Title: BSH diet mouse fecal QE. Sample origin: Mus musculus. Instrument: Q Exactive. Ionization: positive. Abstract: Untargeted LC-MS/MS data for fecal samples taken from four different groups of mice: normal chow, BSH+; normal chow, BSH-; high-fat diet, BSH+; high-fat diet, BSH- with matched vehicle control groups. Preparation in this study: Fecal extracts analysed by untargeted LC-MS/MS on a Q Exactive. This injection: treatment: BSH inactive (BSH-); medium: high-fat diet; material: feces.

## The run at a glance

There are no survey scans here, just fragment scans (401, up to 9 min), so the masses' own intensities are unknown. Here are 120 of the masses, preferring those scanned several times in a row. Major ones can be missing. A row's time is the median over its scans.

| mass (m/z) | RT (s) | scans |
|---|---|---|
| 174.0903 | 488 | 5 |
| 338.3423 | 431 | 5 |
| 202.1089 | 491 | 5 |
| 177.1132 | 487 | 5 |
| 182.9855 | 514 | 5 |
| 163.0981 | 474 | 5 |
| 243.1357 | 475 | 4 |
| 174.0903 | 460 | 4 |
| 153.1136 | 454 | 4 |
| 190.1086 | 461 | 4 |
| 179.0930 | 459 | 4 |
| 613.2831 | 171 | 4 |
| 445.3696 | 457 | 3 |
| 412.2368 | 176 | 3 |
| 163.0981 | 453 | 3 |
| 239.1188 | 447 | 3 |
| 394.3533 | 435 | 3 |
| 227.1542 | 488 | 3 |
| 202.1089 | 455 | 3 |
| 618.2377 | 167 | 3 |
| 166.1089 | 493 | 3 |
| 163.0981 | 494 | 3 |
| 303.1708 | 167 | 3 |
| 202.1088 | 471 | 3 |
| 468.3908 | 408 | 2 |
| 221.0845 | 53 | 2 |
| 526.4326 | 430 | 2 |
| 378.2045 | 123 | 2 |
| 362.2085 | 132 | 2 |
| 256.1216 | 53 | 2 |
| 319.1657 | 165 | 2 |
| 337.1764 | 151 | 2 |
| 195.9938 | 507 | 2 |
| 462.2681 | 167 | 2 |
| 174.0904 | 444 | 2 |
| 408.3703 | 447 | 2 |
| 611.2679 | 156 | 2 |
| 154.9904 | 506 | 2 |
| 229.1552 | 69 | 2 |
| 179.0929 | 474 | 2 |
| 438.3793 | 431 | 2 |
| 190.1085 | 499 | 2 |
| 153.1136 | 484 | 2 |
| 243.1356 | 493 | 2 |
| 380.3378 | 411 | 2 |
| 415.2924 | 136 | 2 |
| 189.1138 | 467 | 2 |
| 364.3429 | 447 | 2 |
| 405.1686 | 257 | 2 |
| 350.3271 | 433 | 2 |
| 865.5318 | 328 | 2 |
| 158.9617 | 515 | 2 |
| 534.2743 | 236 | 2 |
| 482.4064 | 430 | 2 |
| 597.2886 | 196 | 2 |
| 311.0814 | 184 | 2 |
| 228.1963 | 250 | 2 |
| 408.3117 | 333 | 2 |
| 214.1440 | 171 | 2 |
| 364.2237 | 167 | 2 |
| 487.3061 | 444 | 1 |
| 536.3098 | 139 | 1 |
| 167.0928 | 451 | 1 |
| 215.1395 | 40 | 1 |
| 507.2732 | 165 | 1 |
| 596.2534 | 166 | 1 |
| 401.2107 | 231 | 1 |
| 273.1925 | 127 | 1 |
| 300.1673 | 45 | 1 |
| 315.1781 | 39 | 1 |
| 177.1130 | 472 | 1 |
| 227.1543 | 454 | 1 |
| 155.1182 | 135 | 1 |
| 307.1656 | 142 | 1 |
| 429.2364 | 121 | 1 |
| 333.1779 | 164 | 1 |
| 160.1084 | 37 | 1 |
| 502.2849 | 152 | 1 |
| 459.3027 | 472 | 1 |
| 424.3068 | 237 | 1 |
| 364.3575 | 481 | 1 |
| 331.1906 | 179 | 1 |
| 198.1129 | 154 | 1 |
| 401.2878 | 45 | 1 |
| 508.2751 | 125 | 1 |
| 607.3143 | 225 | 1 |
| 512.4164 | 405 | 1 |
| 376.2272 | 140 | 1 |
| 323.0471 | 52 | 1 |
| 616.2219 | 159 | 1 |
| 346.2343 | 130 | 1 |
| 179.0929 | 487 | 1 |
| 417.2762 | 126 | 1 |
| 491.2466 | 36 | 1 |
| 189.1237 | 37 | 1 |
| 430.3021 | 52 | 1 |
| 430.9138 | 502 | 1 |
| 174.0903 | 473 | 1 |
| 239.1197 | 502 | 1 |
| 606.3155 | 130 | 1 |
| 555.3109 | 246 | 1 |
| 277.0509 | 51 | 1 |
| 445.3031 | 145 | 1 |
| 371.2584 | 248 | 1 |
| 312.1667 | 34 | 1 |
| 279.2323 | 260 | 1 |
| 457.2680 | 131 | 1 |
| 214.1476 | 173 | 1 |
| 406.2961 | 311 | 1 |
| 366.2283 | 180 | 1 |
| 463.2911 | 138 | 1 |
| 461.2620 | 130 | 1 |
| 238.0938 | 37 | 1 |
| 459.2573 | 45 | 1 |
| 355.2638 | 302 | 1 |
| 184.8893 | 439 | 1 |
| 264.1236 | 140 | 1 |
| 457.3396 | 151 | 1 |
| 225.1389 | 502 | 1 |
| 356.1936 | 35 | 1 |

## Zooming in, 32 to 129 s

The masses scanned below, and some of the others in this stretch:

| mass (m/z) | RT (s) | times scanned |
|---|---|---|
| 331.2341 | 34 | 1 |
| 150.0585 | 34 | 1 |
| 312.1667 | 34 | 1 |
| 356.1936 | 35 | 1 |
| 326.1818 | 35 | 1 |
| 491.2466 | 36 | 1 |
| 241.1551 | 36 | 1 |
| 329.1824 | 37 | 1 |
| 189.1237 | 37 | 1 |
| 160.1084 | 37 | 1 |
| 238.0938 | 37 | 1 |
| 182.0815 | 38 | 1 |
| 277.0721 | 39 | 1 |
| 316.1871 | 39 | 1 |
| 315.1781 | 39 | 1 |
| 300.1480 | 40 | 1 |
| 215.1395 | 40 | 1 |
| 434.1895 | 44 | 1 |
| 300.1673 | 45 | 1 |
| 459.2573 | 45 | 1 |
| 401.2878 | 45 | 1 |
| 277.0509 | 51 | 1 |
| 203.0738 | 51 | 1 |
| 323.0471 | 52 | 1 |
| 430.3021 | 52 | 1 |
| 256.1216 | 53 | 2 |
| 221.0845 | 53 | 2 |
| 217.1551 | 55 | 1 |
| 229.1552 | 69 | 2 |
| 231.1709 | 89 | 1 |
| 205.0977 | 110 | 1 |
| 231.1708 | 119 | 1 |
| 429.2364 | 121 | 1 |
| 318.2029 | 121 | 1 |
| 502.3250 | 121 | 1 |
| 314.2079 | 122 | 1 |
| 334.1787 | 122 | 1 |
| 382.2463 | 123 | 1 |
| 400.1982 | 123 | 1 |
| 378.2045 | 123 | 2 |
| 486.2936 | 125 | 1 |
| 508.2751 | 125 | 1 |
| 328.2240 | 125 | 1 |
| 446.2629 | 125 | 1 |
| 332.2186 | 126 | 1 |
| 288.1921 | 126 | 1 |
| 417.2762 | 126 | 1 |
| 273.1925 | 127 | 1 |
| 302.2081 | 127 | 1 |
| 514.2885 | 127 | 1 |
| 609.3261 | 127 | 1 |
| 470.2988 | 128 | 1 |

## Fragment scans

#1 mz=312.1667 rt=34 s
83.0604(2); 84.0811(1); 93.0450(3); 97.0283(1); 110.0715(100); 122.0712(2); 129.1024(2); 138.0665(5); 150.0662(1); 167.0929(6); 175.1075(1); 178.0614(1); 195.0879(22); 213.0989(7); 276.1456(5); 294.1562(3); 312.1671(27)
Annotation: Tentatively CC(C)C(NC(=O)CNC(=O)C(N)Cc1cnc[nH]1)C(=O)O or a related isomer (C13H21N5O4, [M+H]+). Estimated probability 0.51. Class: Polypeptides.
Annotated peaks: 110.0715 C5H8N3+; 138.0665 C6H8N3O+; 167.0929 C7H11N4O+; 195.0879 C8H11N4O2+; 213.0989 C8H13N4O3+; 276.1456 C13H18N5O2+; 312.1671 C13H22N5O4+ (precursor)

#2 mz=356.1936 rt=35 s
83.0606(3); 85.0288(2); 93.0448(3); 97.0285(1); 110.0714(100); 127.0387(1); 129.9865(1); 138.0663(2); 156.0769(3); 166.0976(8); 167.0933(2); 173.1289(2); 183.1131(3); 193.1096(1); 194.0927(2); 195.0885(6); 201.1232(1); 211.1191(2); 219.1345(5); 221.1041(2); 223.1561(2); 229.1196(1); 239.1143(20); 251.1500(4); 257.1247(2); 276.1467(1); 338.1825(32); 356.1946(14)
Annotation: Tentatively CC(C)C(NC(=O)C(NC(=O)C(N)Cc1cnc[nH]1)C(C)O)C(=O)O or a related isomer (C15H25N5O5, [M+H]+). Estimated probability 0.51. Class: Carboxylic acids and derivatives.
Annotated peaks: 110.0714 C5H8N3+; 166.0976 C8H12N3O+; 195.0885 C8H11N4O2+; 219.1345 C9H19N2O4+; 239.1143 C10H15N4O3+; 338.1825 C15H24N5O4+; 356.1946 C15H26N5O5+ (precursor)
Ranked candidates for C15H25N5O5 [M+H]+: CC(C)C(NC(=O)C(NC(=O)C(N)Cc1cnc[nH]1)C(C)O)C(=O)O, p=0.30; other, p=0.70

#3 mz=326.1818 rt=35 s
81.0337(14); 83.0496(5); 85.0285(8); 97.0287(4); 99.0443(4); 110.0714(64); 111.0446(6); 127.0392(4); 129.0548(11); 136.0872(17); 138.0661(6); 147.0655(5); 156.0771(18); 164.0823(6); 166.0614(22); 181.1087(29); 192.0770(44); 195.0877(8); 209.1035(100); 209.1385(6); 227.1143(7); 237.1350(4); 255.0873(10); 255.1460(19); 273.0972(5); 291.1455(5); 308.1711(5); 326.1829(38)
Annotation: Tentatively CC(N)C(=O)NC(Cc1cnc[nH]1)C(=O)NC(C(=O)O)C(C)C or a related isomer (C14H23N5O4, [M+H]+). Estimated probability 0.56.
Annotated peaks: 81.0337 C5H5O+; 83.0496 C5H7O+; 85.0285 C4H5O2+; 97.0287 C5H5O2+; 110.0714 C5H8N3+; 111.0446 C6H7O2+; 127.0392 C6H7O3+; 129.0548 C6H9O3+; 136.0872 C7H10N3+; 138.0661 C6H8N3O+; 147.0655 C6H11O4+; 156.0771 C6H10N3O2+; 164.0823 C8H10N3O+; 166.0614 C7H8N3O2+; 181.1087 C8H13N4O+; 192.0770 C9H10N3O2+; 195.0877 C8H11N4O2+; 209.1035 C9H13N4O2+; 227.1143 C9H15N4O3+; 255.1460 C11H19N4O3+; 291.1455 C14H19N4O3+; 308.1711 C14H22N5O3+; 326.1829 C14H24N5O4+ (precursor)

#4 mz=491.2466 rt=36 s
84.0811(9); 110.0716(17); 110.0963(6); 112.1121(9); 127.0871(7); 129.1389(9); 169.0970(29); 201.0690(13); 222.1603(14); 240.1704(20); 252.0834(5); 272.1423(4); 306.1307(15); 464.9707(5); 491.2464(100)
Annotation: Low-mass fragments fit 129.1389 C7H17N2+, 127.0871 C6H11N2O+, 112.1121 C7H14N+, 110.0963 C7H12N+, 110.0716 C5H8N3+, 84.0811 C5H10N+.

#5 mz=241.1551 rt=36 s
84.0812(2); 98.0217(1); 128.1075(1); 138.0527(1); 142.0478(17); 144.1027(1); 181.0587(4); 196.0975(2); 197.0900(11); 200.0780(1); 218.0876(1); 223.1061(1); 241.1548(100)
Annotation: Best ion formula, uncertain: C12H21N2O3+. This spectrum alone may not be enough to confirm it.

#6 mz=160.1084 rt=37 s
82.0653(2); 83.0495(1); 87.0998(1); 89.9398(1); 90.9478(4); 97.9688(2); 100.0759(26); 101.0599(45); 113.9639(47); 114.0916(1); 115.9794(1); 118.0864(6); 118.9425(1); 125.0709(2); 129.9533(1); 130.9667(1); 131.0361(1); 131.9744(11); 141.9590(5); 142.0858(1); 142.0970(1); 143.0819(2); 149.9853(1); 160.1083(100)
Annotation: Ion C6H14N3O2+, likely [M+H]+ of C6H13N3O2; structure open. Estimated probability 0.91.
Annotated peaks: 82.0653 C5H8N+; 100.0759 C5H10NO+; 101.0599 C5H9O2+; 118.0864 C5H12NO2+; 160.1083 C6H14N3O2+ (precursor)
Ranked candidates for C6H13N3O2 [M+H]+: delta-guanidinovaleric acid, N=C(N)NCCCCC(=O)O, p=0.49; other, p=0.51

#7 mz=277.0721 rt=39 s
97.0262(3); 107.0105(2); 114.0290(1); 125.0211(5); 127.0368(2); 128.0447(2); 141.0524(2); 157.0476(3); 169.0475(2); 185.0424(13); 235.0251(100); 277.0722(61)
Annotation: Best ion formula, uncertain: C9H18NaO6S+. Estimated probability 0.73. Class: Organooxygen compounds.
Annotated peaks: 125.0211 C4H6NaO3+; 185.0424 C6H10NaO5+; 235.0251 C6H12NaO6S+; 277.0722 C9H18NaO6S+ (precursor)

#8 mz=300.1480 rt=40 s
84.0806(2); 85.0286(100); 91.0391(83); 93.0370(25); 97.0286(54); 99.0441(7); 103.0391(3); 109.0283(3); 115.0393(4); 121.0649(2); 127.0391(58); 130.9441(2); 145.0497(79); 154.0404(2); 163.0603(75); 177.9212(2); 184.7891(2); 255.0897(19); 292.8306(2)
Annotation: Best ion formula, uncertain: C11H26NO6S+. Estimated probability 0.62.
Annotated peaks: 85.0286 C4H5O2+; 91.0391 C3H7O3+; 93.0370 C3H9OS+; 97.0286 C5H5O2+; 99.0441 C5H7O2+; 115.0393 C5H7O3+; 127.0391 C6H7O3+; 145.0497 C6H9O4+; 163.0603 C6H11O5+; 255.0897 C9H19O6S+

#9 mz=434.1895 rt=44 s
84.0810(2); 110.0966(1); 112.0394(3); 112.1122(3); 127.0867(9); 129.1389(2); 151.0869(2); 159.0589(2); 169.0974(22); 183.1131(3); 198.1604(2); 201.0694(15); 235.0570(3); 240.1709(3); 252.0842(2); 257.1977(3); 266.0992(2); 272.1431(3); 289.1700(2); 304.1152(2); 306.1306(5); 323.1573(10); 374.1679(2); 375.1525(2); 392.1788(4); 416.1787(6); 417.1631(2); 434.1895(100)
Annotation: Ion C17H32N5O4S2+, likely [M+H]+ of C17H31N5O4S2; structure open. Estimated probability 0.86.
Annotated peaks: 84.0810 C5H10N+; 110.0966 C7H12N+; 112.0394 C5H6NO2+; 112.1122 C7H14N+; 127.0867 C6H11N2O+; 129.1389 C7H17N2+; 151.0869 C8H11N2O+; 159.0589 C6H11N2OS+; 169.0974 C8H13N2O2+; 183.1131 C9H15N2O2+; 198.1604 C10H20N3O+; 240.1709 C12H22N3O2+; 257.1977 C12H25N4O2+; 266.0992 C9H20N3O2S2+; 272.1431 C12H22N3O2S+; 289.1700 C12H25N4O2S+; 304.1152 C12H22N3O2S2+; 306.1306 C12H24N3O2S2+; 323.1573 C12H27N4O2S2+; 374.1679 C15H28N5O2S2+; 375.1525 C15H27N4O3S2+; 392.1788 C15H30N5O3S2+; 416.1787 C17H30N5O3S2+; 417.1631 C17H29N4O4S2+; 434.1895 C17H32N5O4S2+ (precursor)

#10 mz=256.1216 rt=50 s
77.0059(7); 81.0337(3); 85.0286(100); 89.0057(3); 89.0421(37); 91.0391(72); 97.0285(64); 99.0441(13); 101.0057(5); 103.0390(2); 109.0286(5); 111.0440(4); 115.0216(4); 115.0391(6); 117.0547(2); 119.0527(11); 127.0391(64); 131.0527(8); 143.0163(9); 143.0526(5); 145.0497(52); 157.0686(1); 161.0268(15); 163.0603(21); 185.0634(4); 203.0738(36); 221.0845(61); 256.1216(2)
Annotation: [M+NH4]+ of C9H18O5S; best candidate, uncertain: IPTG, CC(C)SC1OC(CO)C(O)C(O)C1O. Estimated probability 0.59. Class: Organooxygen compounds.
Annotated peaks: 77.0059 C2H5OS+; 85.0286 C4H5O2+; 89.0421 C4H9S+; 91.0391 C3H7O3+; 97.0285 C5H5O2+; 99.0441 C5H7O2+; 101.0057 C4H5OS+; 109.0286 C6H5O2+; 115.0391 C5H7O3+; 119.0527 C5H11OS+; 127.0391 C6H7O3+; 131.0527 C6H11OS+; 143.0163 C6H7O2S+; 143.0526 C7H11OS+; 145.0497 C6H9O4+; 161.0268 C6H9O3S+; 163.0603 C6H11O5+; 203.0738 C9H15O3S+; 221.0845 C9H17O4S+; 256.1216 C9H22NO5S+ (precursor)
Ranked candidates for C9H18O5S [M+NH4]+: IPTG, CC(C)SC1OC(CO)C(O)C(O)C1O, p=0.59; 2-(hydroxymethyl)-6-propylsulfanyloxane-3,4,5-triol, CCCSC1OC(CO)C(O)C(O)C1O, p=0.11; CC(C)SC1OC(C(O)CO)C(O)C1O, p=0.04; CCCSC1OC(C(O)CO)C(O)C1O, p=0.03; other, p=0.23

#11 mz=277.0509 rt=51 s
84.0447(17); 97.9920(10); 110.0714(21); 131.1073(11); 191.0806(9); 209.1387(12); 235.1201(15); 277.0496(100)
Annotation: Comes out with scan 10, and together they fit one molecule, C9H18O5S, as [M+NH4]+ there and [M+K]+ here. The ion is then C9H18KO5S+.

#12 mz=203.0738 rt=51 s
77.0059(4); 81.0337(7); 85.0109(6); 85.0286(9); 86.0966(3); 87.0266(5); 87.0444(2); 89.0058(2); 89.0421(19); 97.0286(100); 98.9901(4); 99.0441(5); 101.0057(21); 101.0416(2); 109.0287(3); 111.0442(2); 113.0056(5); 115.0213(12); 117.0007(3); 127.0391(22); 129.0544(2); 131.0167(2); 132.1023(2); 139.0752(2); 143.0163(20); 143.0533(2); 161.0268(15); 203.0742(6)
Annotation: Appears at about the same time as scan 10, and the two masses fit one molecule, C9H18O5S, as [M+NH4]+ there and [M+H-2H2O]+ here. That would make the ion C9H15O3S+.
Annotated peaks: 77.0059 C2H5OS+; 81.0337 C5H5O+; 85.0109 C4H5S+; 85.0286 C4H5O2+; 87.0266 C4H7S+; 89.0421 C4H9S+; 97.0286 C5H5O2+; 98.9901 C4H3OS+; 99.0441 C5H7O2+; 101.0057 C4H5OS+; 113.0056 C5H5OS+; 115.0213 C5H7OS+; 127.0391 C6H7O3+; 143.0163 C6H7O2S+; 161.0268 C6H9O3S+; 203.0742 C9H15O3S+ (precursor)
Ranked candidates: IPTG, CC(C)SC1OC(CO)C(O)C(O)C1O as [M+H-2H2O]+, p=0.13; CC(C)SC1C2OCC(O2)C(O)C1O as [M+H-H2O]+, p=0.07; CC(C)SC1OC(C(O)CO)C(O)C1O as [M+H-2H2O]+, p=0.06; 6-(hydroxymethyl)-5-propan-2-ylsulfanyloxane-2,3,4-triol, CC(C)SC1C(CO)OC(O)C(O)C1O as [M+H-2H2O]+, p=0.05; other, p=0.69

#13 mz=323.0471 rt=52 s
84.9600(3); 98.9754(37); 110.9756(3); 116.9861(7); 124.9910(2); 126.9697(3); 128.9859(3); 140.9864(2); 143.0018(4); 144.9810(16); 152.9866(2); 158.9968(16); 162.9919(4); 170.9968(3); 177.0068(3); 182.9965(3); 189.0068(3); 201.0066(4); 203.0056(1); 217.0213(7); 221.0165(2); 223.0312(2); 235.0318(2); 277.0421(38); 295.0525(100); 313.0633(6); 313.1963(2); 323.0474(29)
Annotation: Likely calcium adduct ion: CaC16H13NO4+. Estimated probability 0.69.

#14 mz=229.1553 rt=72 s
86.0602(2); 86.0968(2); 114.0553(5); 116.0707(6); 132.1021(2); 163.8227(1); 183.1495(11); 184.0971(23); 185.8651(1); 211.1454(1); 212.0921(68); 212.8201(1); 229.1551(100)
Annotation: Ion C11H21N2O3+, likely [M+H]+ of C11H20N2O3; structure open.

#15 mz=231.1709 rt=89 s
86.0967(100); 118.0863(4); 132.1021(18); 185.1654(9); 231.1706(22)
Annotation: Ion C11H23N2O3+, likely [M+H]+ of C11H22N2O3; structure open. Estimated probability 0.99. Class: Carboxylic acids and derivatives.
Annotated peaks: 86.0967 C5H12N+; 118.0863 C5H12NO2+; 132.1021 C6H14NO2+; 185.1654 C10H21N2O+; 231.1706 C11H23N2O3+ (precursor)

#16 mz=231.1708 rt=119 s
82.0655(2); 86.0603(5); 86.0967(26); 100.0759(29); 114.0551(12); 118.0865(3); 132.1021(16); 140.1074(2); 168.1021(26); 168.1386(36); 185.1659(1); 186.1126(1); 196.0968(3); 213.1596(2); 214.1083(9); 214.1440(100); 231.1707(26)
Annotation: Tentatively 2-(5-aminopentanoylamino)-4-methylpentanoic acid, CC(C)CC(NC(=O)CCCCN)C(=O)O or a related isomer (C11H22N2O3, [M+H]+). Estimated probability 0.61. Class: Carboxylic acids and derivatives.
Annotated peaks: 86.0603 C4H8NO+; 86.0967 C5H12N+; 100.0759 C5H10NO+; 114.0551 C5H8NO2+; 132.1021 C6H14NO2+; 168.1021 C9H14NO2+; 168.1386 C10H18NO+; 214.1440 C11H20NO3+; 231.1707 C11H23N2O3+ (precursor)

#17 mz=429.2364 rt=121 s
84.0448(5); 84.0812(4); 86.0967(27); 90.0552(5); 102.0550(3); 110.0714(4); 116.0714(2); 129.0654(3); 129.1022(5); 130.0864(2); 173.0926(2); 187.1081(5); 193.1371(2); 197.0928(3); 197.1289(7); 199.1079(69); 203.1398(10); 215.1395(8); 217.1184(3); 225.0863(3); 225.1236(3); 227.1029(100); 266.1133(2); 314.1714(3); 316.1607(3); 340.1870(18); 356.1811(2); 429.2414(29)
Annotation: Low-mass fragments fit 86.0967 C5H12N+. Formula candidates: C19H33N4O7+ 0.19.

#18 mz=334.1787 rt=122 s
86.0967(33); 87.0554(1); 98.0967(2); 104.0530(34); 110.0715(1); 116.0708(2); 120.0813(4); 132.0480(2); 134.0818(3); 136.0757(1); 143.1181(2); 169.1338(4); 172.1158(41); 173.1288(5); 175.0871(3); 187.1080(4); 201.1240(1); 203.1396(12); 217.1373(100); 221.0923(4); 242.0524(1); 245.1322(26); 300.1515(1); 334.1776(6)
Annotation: Tentatively Met-Leu-Ala, CSCCC(N)C(=O)NC(CC(C)C)C(=O)NC(C)C(=O)O or a related isomer (C14H27N3O4S, [M+H]+). Estimated probability 0.51.
Annotated peaks: 86.0967 C5H12N+; 104.0530 C4H10NS+; 169.1338 C9H17N2O+; 172.1158 C9H18NS+; 173.1288 C8H17N2O2+; 187.1080 C8H15N2O3+; 203.1396 C9H19N2O3+; 217.1373 C10H21N2OS+; 245.1322 C11H21N2O2S+; 334.1776 C14H28N3O4S+ (precursor)
Ranked candidates for C14H27N3O4S [M+H]+: Met-Leu-Ala, CSCCC(N)C(=O)NC(CC(C)C)C(=O)NC(C)C(=O)O, p=0.13; Met-Ile-Ala, CCC(C)C(NC(=O)C(N)CCSC)C(=O)NC(C)C(=O)O, p=0.09; other, p=0.78

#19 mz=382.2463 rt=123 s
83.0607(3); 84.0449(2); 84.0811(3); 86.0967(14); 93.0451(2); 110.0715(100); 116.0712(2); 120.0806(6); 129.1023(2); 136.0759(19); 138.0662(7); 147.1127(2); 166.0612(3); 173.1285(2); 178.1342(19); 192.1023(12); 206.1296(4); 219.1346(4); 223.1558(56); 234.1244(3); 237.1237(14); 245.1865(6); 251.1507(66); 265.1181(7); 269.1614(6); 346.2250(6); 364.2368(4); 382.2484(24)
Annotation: Ion C18H32N5O4+, likely [M+H]+ of C18H31N5O4; structure open. Estimated probability 0.96. Class: Polypeptides.
Annotated peaks: 86.0967 C5H12N+; 110.0715 C5H8N3+; 120.0806 C8H10N+; 136.0759 C8H10NO+; 138.0662 C6H8N3O+; 178.1342 C10H16N3+; 192.1023 C11H14NO2+; 206.1296 C11H16N3O+; 219.1346 C9H19N2O4+; 223.1558 C11H19N4O+; 237.1237 C12H17N2O3+; 245.1865 C12H25N2O3+; 251.1507 C12H19N4O2+; 265.1181 C13H17N2O4+; 269.1614 C12H21N4O3+; 346.2250 C18H28N5O2+; 382.2484 C18H32N5O4+ (precursor)
Ranked candidates for C18H31N5O4 [M+H]+: CC(C)CC(NC(=O)C(CC(C)C)NC(=O)C(N)Cc1cnc[nH]1)C(=O)O, p=0.16; CCC(C)C(NC(=O)C(CC(C)C)NC(=O)C(N)Cc1cnc[nH]1)C(=O)O, p=0.08; CCC(C)C(NC(=O)C(NC(=O)C(N)Cc1cnc[nH]1)C(C)CC)C(=O)O, p=0.08; CCC(C)C(NC(=O)C(N)Cc1cnc[nH]1)C(=O)NC(CC(C)C)C(=O)O, p=0.06; other, p=0.62

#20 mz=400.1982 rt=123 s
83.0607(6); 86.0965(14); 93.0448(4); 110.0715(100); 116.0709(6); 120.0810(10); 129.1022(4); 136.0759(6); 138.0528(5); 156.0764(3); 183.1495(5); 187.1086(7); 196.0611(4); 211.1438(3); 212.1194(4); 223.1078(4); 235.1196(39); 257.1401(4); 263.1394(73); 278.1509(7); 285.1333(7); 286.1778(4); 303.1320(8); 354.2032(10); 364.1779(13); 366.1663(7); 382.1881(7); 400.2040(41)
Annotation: Losses from the precursor: 2 H2O to 364.1779. Formula candidates: C20H26N5O4+ 0.54. The first would be C20H25N5O4 as [M+H]+. If C20H26N5O4+: fragments: 382.1881 C20H24N5O3+, 364.1779 C20H22N5O2+, 278.1509 C14H20N3O3+, 263.1394 C14H19N2O3+, 257.1401 C14H17N4O+, 235.1196 C11H15N4O2+, 196.0611 C9H10NO4+, 187.1086 C8H15N2O3+, 183.1495 C10H19N2O+, 136.0759 C8H10NO+, 120.0810 C8H10N+, 116.0709 C5H10NO2+, 110.0715 C5H8N3+, 93.0448 C5H5N2+, 86.0965 C5H12N+, 83.0607 C4H7N2+.

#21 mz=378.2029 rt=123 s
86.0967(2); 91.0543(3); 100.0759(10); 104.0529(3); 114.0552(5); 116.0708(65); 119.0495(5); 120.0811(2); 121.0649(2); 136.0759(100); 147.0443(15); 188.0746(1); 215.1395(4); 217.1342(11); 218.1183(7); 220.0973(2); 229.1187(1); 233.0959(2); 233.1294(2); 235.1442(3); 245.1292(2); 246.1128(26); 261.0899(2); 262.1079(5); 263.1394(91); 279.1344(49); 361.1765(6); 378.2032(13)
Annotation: Tentatively Val-Tyr-Pro, CC(C)C(N)C(=O)NC(Cc1ccc(O)cc1)C(=O)N1CCCC1C(=O)O or a related isomer (C19H27N3O5, [M+H]+). Estimated probability 0.52. Class: Carboxylic acids and derivatives.
Annotated peaks: 100.0759 C5H10NO+; 114.0552 C5H8NO2+; 116.0708 C5H10NO2+; 119.0495 C8H7O+; 136.0759 C8H10NO+; 147.0443 C9H7O2+; 217.1342 C13H17N2O+; 218.1183 C13H16NO2+; 246.1128 C14H16NO3+; 262.1079 C14H16NO4+; 263.1394 C14H19N2O3+; 279.1344 C14H19N2O4+; 361.1765 C19H25N2O5+; 378.2032 C19H28N3O5+ (precursor)
Ranked candidates for C19H27N3O5 [M+H]+: Val-Tyr-Pro, CC(C)C(N)C(=O)NC(Cc1ccc(O)cc1)C(=O)N1CCCC1C(=O)O, p=0.13; NCCCCC(=O)NC(Cc1ccc(O)cc1)C(=O)N1CCCC1C(=O)O (in silico), p=0.11; Tyr-Val-Pro, CC(C)C(NC(=O)C(N)Cc1ccc(O)cc1)C(=O)N1CCCC1C(=O)O, p=0.07; other, p=0.69

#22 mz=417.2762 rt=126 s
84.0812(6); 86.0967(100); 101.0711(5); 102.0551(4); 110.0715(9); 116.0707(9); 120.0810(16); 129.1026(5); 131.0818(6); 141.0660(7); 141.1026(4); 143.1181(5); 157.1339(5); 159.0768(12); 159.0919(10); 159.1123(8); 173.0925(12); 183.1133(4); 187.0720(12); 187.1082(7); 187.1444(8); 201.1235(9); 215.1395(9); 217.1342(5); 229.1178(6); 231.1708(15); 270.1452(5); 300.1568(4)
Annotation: Formula candidates: C24H37N2O4+ 0.52. If C24H37N2O4+: assigned product ions: 231.1708 C11H23N2O3+, 229.1178 C10H17N2O4+, 217.1342 C13H17N2O+, 215.1395 C10H19N2O3+, 201.1235 C9H17N2O3+, 187.1444 C9H19N2O2+, 187.1082 C8H15N2O3+, 187.0720 C7H11N2O4+, 183.1133 C9H15N2O2+, 173.0925 C7H13N2O3+, 159.1123 C7H15N2O2+, 159.0919 C10H11N2+, 159.0768 C6H11N2O3+, 157.1339 C8H17N2O+, 143.1181 C7H15N2O+, 141.1026 C7H13N2O+, 141.0660 C6H9N2O2+, 131.0818 C5H11N2O2+, 129.1026 C6H13N2O+, 120.0810 C8H10N+, 116.0707 C5H10NO2+, 102.0551 C4H8NO2+, 101.0711 C4H9N2O+, 86.0967 C5H12N+, 84.0812 C5H10N+.

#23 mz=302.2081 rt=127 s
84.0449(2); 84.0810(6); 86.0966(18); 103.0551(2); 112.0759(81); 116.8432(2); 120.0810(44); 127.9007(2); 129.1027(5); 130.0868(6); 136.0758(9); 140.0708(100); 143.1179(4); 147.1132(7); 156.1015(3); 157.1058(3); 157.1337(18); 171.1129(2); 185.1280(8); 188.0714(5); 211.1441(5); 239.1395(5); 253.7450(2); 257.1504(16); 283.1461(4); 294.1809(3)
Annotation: Best ion formula, uncertain: C14H28N3O4+. A better scan would help confirm this. Estimated probability 0.75.
Annotated peaks: 84.0810 C5H10N+; 86.0966 C5H12N+; 112.0759 C6H10NO+; 120.0810 C8H10N+; 129.1027 C6H13N2O+; 130.0868 C6H12NO2+; 136.0758 C8H10NO+; 140.0708 C7H10NO2+; 147.1132 C6H15N2O2+; 157.1337 C8H17N2O+; 185.1280 C9H17N2O2+; 211.1441 C11H19N2O2+; 239.1395 C12H19N2O3+; 257.1504 C12H21N2O4+
Ranked candidates for C14H27N3O4 [M+H]+: CC(C)CC(N)C(=O)NCC(=O)NC(CC(C)C)C(=O)O, p=0.05; Gly-Leu-Leu, CC(C)CC(NC(=O)C(CC(C)C)NC(=O)CN)C(=O)O, p=0.04; Gly-Leu-Ile, CCC(C)C(NC(=O)C(CC(C)C)NC(=O)CN)C(=O)O, p=0.04; Gly-Ile-Leu, CCC(C)C(NC(=O)CN)C(=O)NC(CC(C)C)C(=O)O, p=0.03; other, p=0.84

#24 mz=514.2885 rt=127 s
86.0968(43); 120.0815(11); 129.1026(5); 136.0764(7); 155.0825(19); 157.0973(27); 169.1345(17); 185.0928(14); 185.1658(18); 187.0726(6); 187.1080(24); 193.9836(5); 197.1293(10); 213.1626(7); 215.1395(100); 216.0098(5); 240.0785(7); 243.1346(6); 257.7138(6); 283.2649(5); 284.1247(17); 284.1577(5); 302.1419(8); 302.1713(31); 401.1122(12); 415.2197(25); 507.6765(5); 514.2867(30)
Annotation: Best ion formula, uncertain: C23H40N5O8+. Estimated probability 0.52.
Annotated peaks: 86.0968 C5H12N+; 120.0815 C8H10N+; 129.1026 C6H13N2O+; 136.0764 C8H10NO+; 155.0825 C7H11N2O2+; 157.0973 C7H13N2O2+; 169.1345 C9H17N2O+; 185.0928 C8H13N2O3+; 185.1658 C10H21N2O+; 187.0726 C7H11N2O4+; 187.1080 C8H15N2O3+; 197.1293 C10H17N2O2+; 215.1395 C10H19N2O3+; 243.1346 C11H19N2O4+; 284.1247 C12H18N3O5+; 284.1577 C8H22N5O6+; 302.1713 C13H24N3O5+; 415.2197 C18H31N4O7+; 514.2867 C23H40N5O8+ (precursor)

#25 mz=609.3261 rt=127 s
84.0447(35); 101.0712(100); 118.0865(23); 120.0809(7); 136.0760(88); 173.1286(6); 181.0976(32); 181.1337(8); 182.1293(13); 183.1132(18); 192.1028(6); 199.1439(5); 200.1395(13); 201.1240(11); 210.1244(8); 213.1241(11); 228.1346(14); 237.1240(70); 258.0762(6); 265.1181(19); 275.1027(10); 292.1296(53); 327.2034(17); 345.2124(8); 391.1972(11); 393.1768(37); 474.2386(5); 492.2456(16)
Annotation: Low-mass fragments fit 173.1286 C8H17N2O2+, 136.0760 C8H10NO+, 120.0809 C8H10N+, 118.0865 C5H12NO2+, 101.0712 C4H9N2O+, 84.0447 C4H6NO+. Formula candidates: C28H45N6O9+ 0.11.

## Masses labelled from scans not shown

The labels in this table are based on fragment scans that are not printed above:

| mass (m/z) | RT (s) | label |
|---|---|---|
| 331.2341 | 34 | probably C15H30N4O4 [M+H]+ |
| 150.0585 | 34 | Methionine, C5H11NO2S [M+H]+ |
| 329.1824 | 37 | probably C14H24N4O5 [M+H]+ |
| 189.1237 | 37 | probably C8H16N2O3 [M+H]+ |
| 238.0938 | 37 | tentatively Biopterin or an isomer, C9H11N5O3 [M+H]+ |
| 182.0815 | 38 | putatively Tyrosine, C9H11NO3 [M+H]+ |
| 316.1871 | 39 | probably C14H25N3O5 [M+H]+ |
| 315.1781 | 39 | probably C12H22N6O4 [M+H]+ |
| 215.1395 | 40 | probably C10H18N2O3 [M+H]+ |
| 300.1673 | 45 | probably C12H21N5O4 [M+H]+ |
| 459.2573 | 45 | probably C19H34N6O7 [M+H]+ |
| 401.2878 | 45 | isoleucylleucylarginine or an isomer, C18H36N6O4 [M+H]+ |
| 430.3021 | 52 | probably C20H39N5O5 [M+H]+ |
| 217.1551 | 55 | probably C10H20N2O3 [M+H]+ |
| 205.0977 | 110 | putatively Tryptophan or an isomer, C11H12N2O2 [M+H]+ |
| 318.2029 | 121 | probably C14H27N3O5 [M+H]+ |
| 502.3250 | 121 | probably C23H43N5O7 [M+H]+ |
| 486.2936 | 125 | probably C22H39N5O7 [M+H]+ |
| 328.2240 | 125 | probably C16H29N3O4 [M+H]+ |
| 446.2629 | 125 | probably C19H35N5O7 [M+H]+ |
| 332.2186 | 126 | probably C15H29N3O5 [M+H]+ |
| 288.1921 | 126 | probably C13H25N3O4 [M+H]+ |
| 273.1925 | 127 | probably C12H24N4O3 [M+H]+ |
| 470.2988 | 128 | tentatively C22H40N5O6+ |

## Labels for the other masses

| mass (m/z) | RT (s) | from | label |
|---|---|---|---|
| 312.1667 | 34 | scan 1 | tentatively CC(C)C(NC(=O)CNC(=O)C(N)Cc1cnc[nH]1)C(=O)O or an isomer, C13H21N5O4 [M+H]+ |
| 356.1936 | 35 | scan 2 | tentatively CC(C)C(NC(=O)C(NC(=O)C(N)Cc1cnc[nH]1)C(C)O)C(=O)O or an isomer, C15H25N5O5 [M+H]+ |
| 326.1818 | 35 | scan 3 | tentatively CC(N)C(=O)NC(Cc1cnc[nH]1)C(=O)NC(C(=O)O)C(C)C or an isomer, C14H23N5O4 [M+H]+ |
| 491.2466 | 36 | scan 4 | unknown |
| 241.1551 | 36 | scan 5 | tentatively C12H21N2O3+ |
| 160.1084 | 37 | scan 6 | probably C6H13N3O2 [M+H]+ |
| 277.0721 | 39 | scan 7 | tentatively C9H18NaO6S+ |
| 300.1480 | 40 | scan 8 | tentatively C11H26NO6S+ |
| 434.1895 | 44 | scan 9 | probably C17H31N5O4S2 [M+H]+ |
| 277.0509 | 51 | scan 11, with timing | probably [M+K]+ of the molecule that gives 256.1216 (tentatively IPTG), usually a lab contaminant |
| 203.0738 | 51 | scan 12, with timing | probably [M+H-2H2O]+ of the molecule that gives 256.1216 (tentatively IPTG), usually a lab contaminant |
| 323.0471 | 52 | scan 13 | probably a calcium adduct ion |
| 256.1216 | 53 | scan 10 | tentatively IPTG, C9H18O5S [M+NH4]+, usually a lab contaminant |
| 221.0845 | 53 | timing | probably [M+H-H2O]+ of the molecule that gives 256.1216 (tentatively IPTG), usually a lab contaminant |
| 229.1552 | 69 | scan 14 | probably C11H20N2O3 [M+H]+ |
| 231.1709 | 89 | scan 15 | probably C11H22N2O3 [M+H]+ |
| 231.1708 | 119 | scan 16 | tentatively 2-(5-aminopentanoylamino)-4-methylpentanoic acid or an isomer, C11H22N2O3 [M+H]+ |
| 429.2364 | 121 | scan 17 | unknown |
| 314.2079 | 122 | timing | probably [M+H-H2O]+ of the molecule that gives 332.2186 (C15H29N3O5) |
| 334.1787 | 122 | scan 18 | tentatively Met-Leu-Ala or an isomer, C14H27N3O4S [M+H]+ |
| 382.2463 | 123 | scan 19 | probably C18H31N5O4 [M+H]+ |
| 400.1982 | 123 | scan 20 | unknown |
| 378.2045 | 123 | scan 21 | tentatively Val-Tyr-Pro or an isomer, C19H27N3O5 [M+H]+ |
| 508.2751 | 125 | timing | probably [M+Na]+ of the molecule that gives 486.2936 (C22H39N5O7) |
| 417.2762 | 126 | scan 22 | unknown |
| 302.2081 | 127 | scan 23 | tentatively C14H28N3O4+ |
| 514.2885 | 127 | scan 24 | tentatively C23H40N5O8+ |
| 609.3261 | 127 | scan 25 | unknown |

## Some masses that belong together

- At 53 s, 4 masses probably come from one molecule, tentatively IPTG (C9H18O5S), usually a lab contaminant: 256.1216 [M+NH4]+, 277.0509 [M+K]+, 221.0845 [M+H-H2O]+ and 203.0738 [M+H-2H2O]+.
- At 125 s, 2 masses probably come from one molecule, C22H39N5O7: 486.2936 [M+H]+ and 508.2751 [M+Na]+.
- At 126 s, 2 masses probably come from one molecule, C15H29N3O5: 332.2186 [M+H]+ and 314.2079 [M+H-H2O]+.